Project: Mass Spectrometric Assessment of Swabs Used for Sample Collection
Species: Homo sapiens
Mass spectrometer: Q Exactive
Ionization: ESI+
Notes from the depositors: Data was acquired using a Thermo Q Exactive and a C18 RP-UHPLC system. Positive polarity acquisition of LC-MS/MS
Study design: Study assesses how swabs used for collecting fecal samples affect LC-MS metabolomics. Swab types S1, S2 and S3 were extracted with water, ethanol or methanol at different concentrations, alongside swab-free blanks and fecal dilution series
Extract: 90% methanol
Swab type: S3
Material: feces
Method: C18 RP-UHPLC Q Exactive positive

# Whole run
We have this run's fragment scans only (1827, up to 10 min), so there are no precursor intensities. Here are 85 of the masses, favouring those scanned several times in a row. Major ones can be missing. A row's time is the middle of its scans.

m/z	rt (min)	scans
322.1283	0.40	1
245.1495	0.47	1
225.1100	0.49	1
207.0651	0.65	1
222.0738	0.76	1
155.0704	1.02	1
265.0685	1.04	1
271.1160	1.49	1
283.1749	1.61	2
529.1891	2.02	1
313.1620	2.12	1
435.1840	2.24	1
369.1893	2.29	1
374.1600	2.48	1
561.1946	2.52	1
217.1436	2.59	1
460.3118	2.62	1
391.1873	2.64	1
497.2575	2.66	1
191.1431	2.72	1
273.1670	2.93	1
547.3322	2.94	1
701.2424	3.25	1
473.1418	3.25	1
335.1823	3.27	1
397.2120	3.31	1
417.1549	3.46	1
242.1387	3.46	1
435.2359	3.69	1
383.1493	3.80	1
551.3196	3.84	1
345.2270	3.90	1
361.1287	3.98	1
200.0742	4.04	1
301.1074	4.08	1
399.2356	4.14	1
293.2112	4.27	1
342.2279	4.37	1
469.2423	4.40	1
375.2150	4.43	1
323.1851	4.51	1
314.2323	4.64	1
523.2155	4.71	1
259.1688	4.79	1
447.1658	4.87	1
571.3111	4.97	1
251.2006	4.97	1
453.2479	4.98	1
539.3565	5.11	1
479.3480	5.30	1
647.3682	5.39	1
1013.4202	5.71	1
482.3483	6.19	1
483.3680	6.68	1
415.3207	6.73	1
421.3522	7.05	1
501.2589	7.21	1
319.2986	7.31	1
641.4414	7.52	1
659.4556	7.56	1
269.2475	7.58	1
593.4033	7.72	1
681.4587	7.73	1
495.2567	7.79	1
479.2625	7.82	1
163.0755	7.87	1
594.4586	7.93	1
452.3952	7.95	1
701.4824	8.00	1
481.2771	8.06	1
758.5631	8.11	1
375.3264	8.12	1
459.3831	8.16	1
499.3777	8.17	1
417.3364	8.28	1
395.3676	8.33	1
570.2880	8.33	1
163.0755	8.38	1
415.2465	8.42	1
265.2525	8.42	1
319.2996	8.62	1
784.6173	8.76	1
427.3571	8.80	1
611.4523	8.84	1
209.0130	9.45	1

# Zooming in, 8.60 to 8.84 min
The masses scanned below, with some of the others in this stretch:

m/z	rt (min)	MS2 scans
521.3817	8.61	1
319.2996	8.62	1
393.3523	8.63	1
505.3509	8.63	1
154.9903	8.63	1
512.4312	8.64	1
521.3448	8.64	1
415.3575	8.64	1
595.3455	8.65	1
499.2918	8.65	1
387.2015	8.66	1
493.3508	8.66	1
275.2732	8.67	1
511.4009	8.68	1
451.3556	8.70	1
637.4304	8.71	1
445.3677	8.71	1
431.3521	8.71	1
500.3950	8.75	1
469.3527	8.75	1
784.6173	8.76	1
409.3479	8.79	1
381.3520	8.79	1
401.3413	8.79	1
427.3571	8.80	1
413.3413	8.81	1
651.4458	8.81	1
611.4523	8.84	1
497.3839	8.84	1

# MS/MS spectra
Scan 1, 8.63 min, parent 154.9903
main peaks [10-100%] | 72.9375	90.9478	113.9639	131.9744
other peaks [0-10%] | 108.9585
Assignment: Likely inorganic or metal-containing ion.

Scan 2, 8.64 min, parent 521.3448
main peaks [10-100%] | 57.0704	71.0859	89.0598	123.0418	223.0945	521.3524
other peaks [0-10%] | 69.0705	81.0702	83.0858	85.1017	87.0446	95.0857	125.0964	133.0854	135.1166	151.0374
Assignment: Ion C28H50NaO7+, likely [M+Na]+ of C28H50O7; structure open.
Chance of each structure for C28H50O7 [M+Na]+:
0.07 CCCCCCCCCCCCCCCC(=O)OCC1OC2(O)C(C)(C)C2(O)C2(O)C(C)(C)C12O
0.04 CCCCCCCCCCCCCC(O)CC1CC(OC(C)=O)CC2(CC3OC(O)CCC3O2)O1
0.89 other
Peaks:
223.0945 C10H16NaO4+
151.0374 C6H8NaO3+
123.0418 C5H8NaO2+
95.0857 C7H11+
83.0858 C6H11+
81.0702 C6H9+
71.0859 C5H11+
57.0704 C4H9+

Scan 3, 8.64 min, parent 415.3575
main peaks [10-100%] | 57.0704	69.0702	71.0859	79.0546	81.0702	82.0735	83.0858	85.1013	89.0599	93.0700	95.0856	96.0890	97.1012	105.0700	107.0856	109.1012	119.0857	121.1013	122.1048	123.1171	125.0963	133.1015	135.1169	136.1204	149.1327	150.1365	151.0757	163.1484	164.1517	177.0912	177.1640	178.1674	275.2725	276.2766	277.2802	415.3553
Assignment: Ion formula probably C28H47O2+.
Chance of each structure for C28H46O2 [M+H]+:
0.25 Cholesterol Formate, CC(C)CCCC(C)C1CCC2C3CC=C4CC(OC=O)CCC4(C)C3CCC12C
0.09 5alpha-ergosta-7,22-diene-3beta,5-diol, CC(C)C(C)C=CC(C)C1CCC2C3=CCC4(O)CC(O)CCC4(C)C3CCC21C
0.05 24-methylenecholest-4-ene-3beta,6beta-diol, C=C(CCC(C)C1CCC2C3CC(O)C4=CC(O)CCC4(C)C3CCC12C)C(C)C
0.61 other
Peaks:
415.3553 C28H47O2+ (precursor)
275.2725 C20H35+
177.1640 C13H21+
177.0912 C11H13O2+
163.1484 C12H19+
151.0757 C9H11O2+
149.1327 C11H17+
135.1169 C10H15+
123.1171 C9H15+
119.0857 C9H11+
109.1012 C8H13+
107.0856 C8H11+
105.0700 C8H9+
97.1012 C7H13+
95.0856 C7H11+
93.0700 C7H9+
85.1013 C6H13+
83.0858 C6H11+
81.0702 C6H9+
79.0546 C6H7+
71.0859 C5H11+
69.0702 C5H9+
57.0704 C4H9+

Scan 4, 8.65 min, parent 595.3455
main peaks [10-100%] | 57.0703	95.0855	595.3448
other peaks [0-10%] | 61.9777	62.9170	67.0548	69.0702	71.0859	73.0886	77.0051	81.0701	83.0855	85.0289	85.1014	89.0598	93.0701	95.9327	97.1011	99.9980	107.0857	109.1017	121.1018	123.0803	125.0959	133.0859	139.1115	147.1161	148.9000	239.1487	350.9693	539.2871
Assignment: Formula candidates: C32H51O10+ 0.21. Small ions: 109.1017 C8H13+, 107.0857 C8H11+, 97.1011 C7H13+, 95.0855 C7H11+, 93.0701 C7H9+, 89.0598 C4H9O2+, 85.1014 C6H13+, 85.0289 C4H5O2+, 83.0855 C6H11+, 81.0701 C6H9+, 71.0859 C5H11+, 69.0702 C5H9+, 67.0548 C5H7+, 57.0703 C4H9+. Possible markers: 89.0598 (polyethylene glycol unit).

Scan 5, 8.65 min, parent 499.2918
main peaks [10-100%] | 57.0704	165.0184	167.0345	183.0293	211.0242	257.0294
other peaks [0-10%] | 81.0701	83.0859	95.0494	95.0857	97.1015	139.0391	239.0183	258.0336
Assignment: Formula candidates: C26H43O9+ 0.16. Small ions: 139.0391 C7H7O3+, 97.1015 C7H13+, 95.0857 C7H11+, 95.0494 C6H7O+, 83.0859 C6H11+, 81.0701 C6H9+, 57.0704 C4H9+.

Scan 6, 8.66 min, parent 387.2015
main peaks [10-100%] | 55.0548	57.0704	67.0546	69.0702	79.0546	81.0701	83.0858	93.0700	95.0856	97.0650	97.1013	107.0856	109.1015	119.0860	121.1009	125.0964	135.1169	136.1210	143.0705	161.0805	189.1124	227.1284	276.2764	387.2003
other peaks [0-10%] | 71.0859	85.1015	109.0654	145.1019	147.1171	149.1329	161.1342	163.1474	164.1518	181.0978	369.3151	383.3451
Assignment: Ion C19H31O8+, likely [M+H]+ of C19H30O8; structure open. A better scan would help confirm this.
Peaks:
387.2003 C19H31O8+ (precursor)
227.1284 C12H19O4+
189.1124 C9H17O4+
163.1474 C12H19+
161.0805 C7H13O4+
149.1329 C11H17+
147.1171 C11H15+
145.1019 C11H13+
143.0705 C7H11O3+
135.1169 C10H15+
119.0860 C9H11+
109.1015 C8H13+
109.0654 C7H9O+
107.0856 C8H11+
97.1013 C7H13+
97.0650 C6H9O+
95.0856 C7H11+
93.0700 C7H9+
85.1015 C6H13+
83.0858 C6H11+
81.0701 C6H9+
79.0546 C6H7+
71.0859 C5H11+
69.0702 C5H9+
67.0546 C5H7+
57.0704 C4H9+
55.0548 C4H7+

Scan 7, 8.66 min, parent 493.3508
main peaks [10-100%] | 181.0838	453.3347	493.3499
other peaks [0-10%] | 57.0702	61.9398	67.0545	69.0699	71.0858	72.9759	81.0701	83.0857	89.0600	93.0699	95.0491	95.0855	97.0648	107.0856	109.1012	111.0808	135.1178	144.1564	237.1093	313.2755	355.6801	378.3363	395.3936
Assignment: Ion C27H50NaO6+, likely [M+Na]+ of C27H50O6; structure open.

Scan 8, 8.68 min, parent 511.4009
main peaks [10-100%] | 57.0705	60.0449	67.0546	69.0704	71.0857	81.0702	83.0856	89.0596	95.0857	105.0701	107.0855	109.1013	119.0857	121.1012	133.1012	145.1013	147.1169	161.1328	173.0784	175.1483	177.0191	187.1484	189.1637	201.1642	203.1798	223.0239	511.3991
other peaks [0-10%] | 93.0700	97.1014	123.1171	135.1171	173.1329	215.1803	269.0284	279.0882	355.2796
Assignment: Small ions: 173.1329 C13H17+, 161.1328 C12H17+, 147.1169 C11H15+, 145.1013 C11H13+, 135.1171 C10H15+, 123.1171 C9H15+, 119.0857 C9H11+, 109.1013 C8H13+, 107.0855 C8H11+, 105.0701 C8H9+, 97.1014 C7H13+, 95.0857 C7H11+, 93.0700 C7H9+, 89.0596 C4H9O2+, 83.0856 C6H11+, 81.0702 C6H9+, 71.0857 C5H11+, 69.0704 C5H9+, 67.0546 C5H7+, 60.0449 C2H6NO+, 57.0705 C4H9+. Possible markers: 89.0596 (polyethylene glycol unit).

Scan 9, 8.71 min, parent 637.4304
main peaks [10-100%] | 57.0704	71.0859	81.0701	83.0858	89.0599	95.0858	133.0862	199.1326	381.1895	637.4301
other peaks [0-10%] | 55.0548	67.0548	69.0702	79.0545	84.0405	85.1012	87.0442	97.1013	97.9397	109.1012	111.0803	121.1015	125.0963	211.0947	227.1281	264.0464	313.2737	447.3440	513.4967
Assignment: Ion formula probably C36H61O9+.
Peaks:
637.4301 C36H61O9+ (precursor)
381.1895 C20H29O7+
313.2737 C19H37O3+
227.1281 C12H19O4+
199.1326 C11H19O3+
111.0803 C7H11O+
109.1012 C8H13+
97.1013 C7H13+
95.0858 C7H11+
87.0442 C4H7O2+
85.1012 C6H13+
83.0858 C6H11+
81.0701 C6H9+
79.0545 C6H7+
71.0859 C5H11+
69.0702 C5H9+
67.0548 C5H7+
57.0704 C4H9+
55.0548 C4H7+

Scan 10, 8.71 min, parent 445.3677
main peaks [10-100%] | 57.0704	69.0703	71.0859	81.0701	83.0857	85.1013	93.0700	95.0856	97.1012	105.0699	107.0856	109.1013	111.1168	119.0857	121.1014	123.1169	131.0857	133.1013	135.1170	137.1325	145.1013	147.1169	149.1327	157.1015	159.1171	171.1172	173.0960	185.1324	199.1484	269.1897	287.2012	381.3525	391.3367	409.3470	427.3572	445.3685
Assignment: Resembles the [M+H]+ spectrum of cholestan-6-oxo-3,5-diol (LMST01010126) (CC(C)CCCC(C)C1CCC2C3CC(=O)C4(O)CC(O)CCC4(C)C3CCC12C, m/z 419.3520); the precursor differs by +C2H2. Likely C29H48O3, observed as [M+H]+. Most simply C2H2 more (two carbons and a double bond), position undetermined. Treat the relationship as a lead only.
Peaks:
445.3685 C29H49O3+ (precursor)
427.3572 C29H47O2+
409.3470 C29H45O+
391.3367 C29H43+
381.3525 C28H45+
199.1484 C15H19+
185.1324 C14H17+
171.1172 C13H15+
159.1171 C12H15+
157.1015 C12H13+
149.1327 C11H17+
147.1169 C11H15+
145.1013 C11H13+
137.1325 C10H17+
135.1170 C10H15+
131.0857 C10H11+
123.1169 C9H15+
119.0857 C9H11+
111.1168 C8H15+
109.1013 C8H13+
107.0856 C8H11+
105.0699 C8H9+
97.1012 C7H13+
95.0856 C7H11+
93.0700 C7H9+
85.1013 C6H13+
83.0857 C6H11+
81.0701 C6H9+
71.0859 C5H11+
69.0703 C5H9+
57.0704 C4H9+

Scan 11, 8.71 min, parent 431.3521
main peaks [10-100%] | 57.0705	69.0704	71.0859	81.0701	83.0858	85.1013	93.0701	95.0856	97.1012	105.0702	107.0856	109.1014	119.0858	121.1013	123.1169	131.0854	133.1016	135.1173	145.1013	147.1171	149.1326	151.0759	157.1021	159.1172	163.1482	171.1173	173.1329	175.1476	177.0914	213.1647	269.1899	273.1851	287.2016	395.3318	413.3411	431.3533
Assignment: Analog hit: cholestan-6-oxo-3,5-diol (LMST01010126) | CC(C)CCCC(C)C1CCC2C3CC(=O)C4(O)CC(O)CCC4(C)C3CCC12C | [M+H-H2O]+ | delta +30.0106 | +CH2O. Ion formula C28H47O3+. The scaffold is a hypothesis.
Peaks:
431.3533 C28H47O3+ (precursor)
413.3411 C28H45O2+
395.3318 C28H43O+
287.2016 C19H27O2+
213.1647 C16H21+
173.1329 C13H17+
171.1173 C13H15+
163.1482 C12H19+
159.1172 C12H15+
157.1021 C12H13+
151.0759 C9H11O2+
149.1326 C11H17+
147.1171 C11H15+
145.1013 C11H13+
135.1173 C10H15+
131.0854 C10H11+
123.1169 C9H15+
119.0858 C9H11+
109.1014 C8H13+
107.0856 C8H11+
105.0702 C8H9+
97.1012 C7H13+
95.0856 C7H11+
93.0701 C7H9+
83.0858 C6H11+
81.0701 C6H9+
71.0859 C5H11+
69.0704 C5H9+
57.0705 C4H9+

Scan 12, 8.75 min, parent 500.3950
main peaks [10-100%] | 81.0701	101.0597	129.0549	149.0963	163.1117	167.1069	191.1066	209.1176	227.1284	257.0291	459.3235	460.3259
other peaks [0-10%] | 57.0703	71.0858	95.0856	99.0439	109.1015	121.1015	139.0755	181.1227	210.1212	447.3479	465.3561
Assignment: Ion C28H54NO6+, likely [M+NH4]+ of C28H50O6; structure open.
Peaks:
465.3561 C28H49O5+
447.3479 C28H47O4+
227.1284 C12H19O4+
209.1176 C12H17O3+
191.1066 C12H15O2+
181.1227 C11H17O2+
167.1069 C10H15O2+
163.1117 C11H15O+
149.0963 C10H13O+
129.0549 C6H9O3+
109.1015 C8H13+
101.0597 C5H9O2+
99.0439 C5H7O2+
95.0856 C7H11+
81.0701 C6H9+
71.0858 C5H11+
57.0703 C4H9+

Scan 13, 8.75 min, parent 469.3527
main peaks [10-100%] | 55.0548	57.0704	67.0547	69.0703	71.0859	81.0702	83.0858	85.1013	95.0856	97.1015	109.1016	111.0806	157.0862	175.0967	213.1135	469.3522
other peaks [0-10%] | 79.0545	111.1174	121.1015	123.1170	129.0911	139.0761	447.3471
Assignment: Ion formula probably C27H49O6+.
Peaks:
469.3522 C27H49O6+ (precursor)
175.0967 C8H15O4+
157.0862 C8H13O3+
129.0911 C7H13O2+
123.1170 C9H15+
111.0806 C7H11O+
109.1016 C8H13+
97.1015 C7H13+
95.0856 C7H11+
85.1013 C6H13+
83.0858 C6H11+
81.0702 C6H9+
71.0859 C5H11+
69.0703 C5H9+
67.0547 C5H7+
57.0704 C4H9+
55.0548 C4H7+

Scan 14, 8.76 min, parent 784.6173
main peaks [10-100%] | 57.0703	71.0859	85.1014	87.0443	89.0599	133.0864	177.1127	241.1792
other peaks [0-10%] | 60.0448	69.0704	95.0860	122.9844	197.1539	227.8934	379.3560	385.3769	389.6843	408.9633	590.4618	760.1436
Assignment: Small ions: 95.0860 C7H11+, 89.0599 C4H9O2+, 87.0443 C4H7O2+, 85.1014 C6H13+, 71.0859 C5H11+, 69.0704 C5H9+, 60.0448 C2H6NO+, 57.0703 C4H9+. Possible markers: 89.0599 (polyethylene glycol unit).

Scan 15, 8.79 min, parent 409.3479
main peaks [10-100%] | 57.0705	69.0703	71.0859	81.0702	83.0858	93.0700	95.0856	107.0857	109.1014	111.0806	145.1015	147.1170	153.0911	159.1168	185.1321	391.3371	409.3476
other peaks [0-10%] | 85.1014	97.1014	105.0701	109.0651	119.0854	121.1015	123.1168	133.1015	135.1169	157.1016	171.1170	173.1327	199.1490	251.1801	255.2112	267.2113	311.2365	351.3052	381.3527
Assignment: Appears at about the same time as scan 10, and the two masses fit one molecule, C29H48O3, as [M+H]+ there and [M+H-2H2O]+ here. That would make the ion C29H45O+.
Peaks:
409.3476 C29H45O+ (precursor)
391.3371 C29H43+
381.3527 C28H45+
351.3052 C26H39+
311.2365 C22H31O+
267.2113 C20H27+
255.2112 C19H27+
251.1801 C19H23+
199.1490 C15H19+
185.1321 C14H17+
173.1327 C13H17+
171.1170 C13H15+
159.1168 C12H15+
157.1016 C12H13+
147.1170 C11H15+
145.1015 C11H13+
135.1169 C10H15+
123.1168 C9H15+
119.0854 C9H11+
111.0806 C7H11O+
109.1014 C8H13+
109.0651 C7H9O+
107.0857 C8H11+
105.0701 C8H9+
97.1014 C7H13+
95.0856 C7H11+
93.0700 C7H9+
85.1014 C6H13+
83.0858 C6H11+
81.0702 C6H9+
71.0859 C5H11+
69.0703 C5H9+
57.0705 C4H9+

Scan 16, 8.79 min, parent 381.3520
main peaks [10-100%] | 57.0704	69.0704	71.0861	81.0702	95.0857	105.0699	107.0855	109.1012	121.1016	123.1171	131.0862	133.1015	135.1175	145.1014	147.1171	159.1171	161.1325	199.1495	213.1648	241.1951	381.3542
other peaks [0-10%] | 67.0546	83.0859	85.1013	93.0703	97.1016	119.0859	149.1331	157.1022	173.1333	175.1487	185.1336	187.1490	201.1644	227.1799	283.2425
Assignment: Ion C28H45+, likely [M+H-2H2O]+ of C28H48O2; structure open.
Peaks:
381.3542 C28H45+ (precursor)
283.2425 C21H31+
241.1951 C18H25+
227.1799 C17H23+
213.1648 C16H21+
201.1644 C15H21+
187.1490 C14H19+
185.1336 C14H17+
175.1487 C13H19+
173.1333 C13H17+
161.1325 C12H17+
159.1171 C12H15+
157.1022 C12H13+
149.1331 C11H17+
147.1171 C11H15+
145.1014 C11H13+
135.1175 C10H15+
131.0862 C10H11+
123.1171 C9H15+
119.0859 C9H11+
109.1012 C8H13+
107.0855 C8H11+
105.0699 C8H9+
97.1016 C7H13+
95.0857 C7H11+
93.0703 C7H9+
85.1013 C6H13+
83.0859 C6H11+
81.0702 C6H9+
71.0861 C5H11+
69.0704 C5H9+
67.0546 C5H7+
57.0704 C4H9+

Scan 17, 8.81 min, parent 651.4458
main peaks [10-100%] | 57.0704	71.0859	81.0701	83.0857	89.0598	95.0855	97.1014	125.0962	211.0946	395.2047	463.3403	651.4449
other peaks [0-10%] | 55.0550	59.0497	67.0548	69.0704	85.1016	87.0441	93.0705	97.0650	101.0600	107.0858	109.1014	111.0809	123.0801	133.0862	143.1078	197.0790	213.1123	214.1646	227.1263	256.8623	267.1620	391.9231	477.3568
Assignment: Ion formula probably C35H64NaO9+.
Peaks:
651.4449 C35H64NaO9+ (precursor)
395.2047 C19H32NaO7+
227.1263 C10H20NaO4+
213.1123 C11H17O4+
211.0946 C9H16NaO4+
197.0790 C8H14NaO4+
143.1078 C8H15O2+
123.0801 C8H11O+
111.0809 C7H11O+
109.1014 C8H13+
107.0858 C8H11+
101.0600 C5H9O2+
97.1014 C7H13+
97.0650 C6H9O+
95.0855 C7H11+
93.0705 C7H9+
87.0441 C4H7O2+
85.1016 C6H13+
83.0857 C6H11+
81.0701 C6H9+
71.0859 C5H11+
69.0704 C5H9+
67.0548 C5H7+
59.0497 C3H7O+
57.0704 C4H9+
55.0550 C4H7+

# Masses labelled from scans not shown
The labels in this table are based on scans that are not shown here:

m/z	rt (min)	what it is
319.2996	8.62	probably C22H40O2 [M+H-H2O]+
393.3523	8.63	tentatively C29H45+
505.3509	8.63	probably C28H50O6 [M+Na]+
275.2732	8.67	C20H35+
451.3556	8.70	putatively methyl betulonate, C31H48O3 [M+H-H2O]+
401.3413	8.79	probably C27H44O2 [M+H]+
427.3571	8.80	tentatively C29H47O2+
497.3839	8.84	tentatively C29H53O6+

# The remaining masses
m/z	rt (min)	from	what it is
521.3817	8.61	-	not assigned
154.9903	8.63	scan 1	probably an inorganic or metal-containing ion
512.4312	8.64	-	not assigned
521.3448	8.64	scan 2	probably C28H50O7 [M+Na]+
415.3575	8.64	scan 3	tentatively C28H47O2+
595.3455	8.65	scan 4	not assigned
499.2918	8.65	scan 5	not assigned
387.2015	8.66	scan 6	probably C19H30O8 [M+H]+
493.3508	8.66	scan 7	probably C27H50O6 [M+Na]+
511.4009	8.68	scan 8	not assigned
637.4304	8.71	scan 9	tentatively C36H61O9+
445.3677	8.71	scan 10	probably C29H48O3 [M+H]+
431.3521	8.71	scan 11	C28H47O3+
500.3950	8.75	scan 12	probably C28H50O6 [M+NH4]+
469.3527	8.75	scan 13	tentatively C27H49O6+
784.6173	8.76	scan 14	not assigned
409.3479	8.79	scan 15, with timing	probably [M+H-2H2O]+ of the molecule that gives 445.3677 (C29H48O3)
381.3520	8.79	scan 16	probably C28H48O2 [M+H-2H2O]+
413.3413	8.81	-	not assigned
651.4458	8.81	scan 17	tentatively C35H64NaO9+
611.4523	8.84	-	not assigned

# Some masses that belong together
- At 8.71 min, 2 masses probably come from one molecule, C29H48O3: 445.3677 [M+H]+ and 409.3479 [M+H-2H2O]+.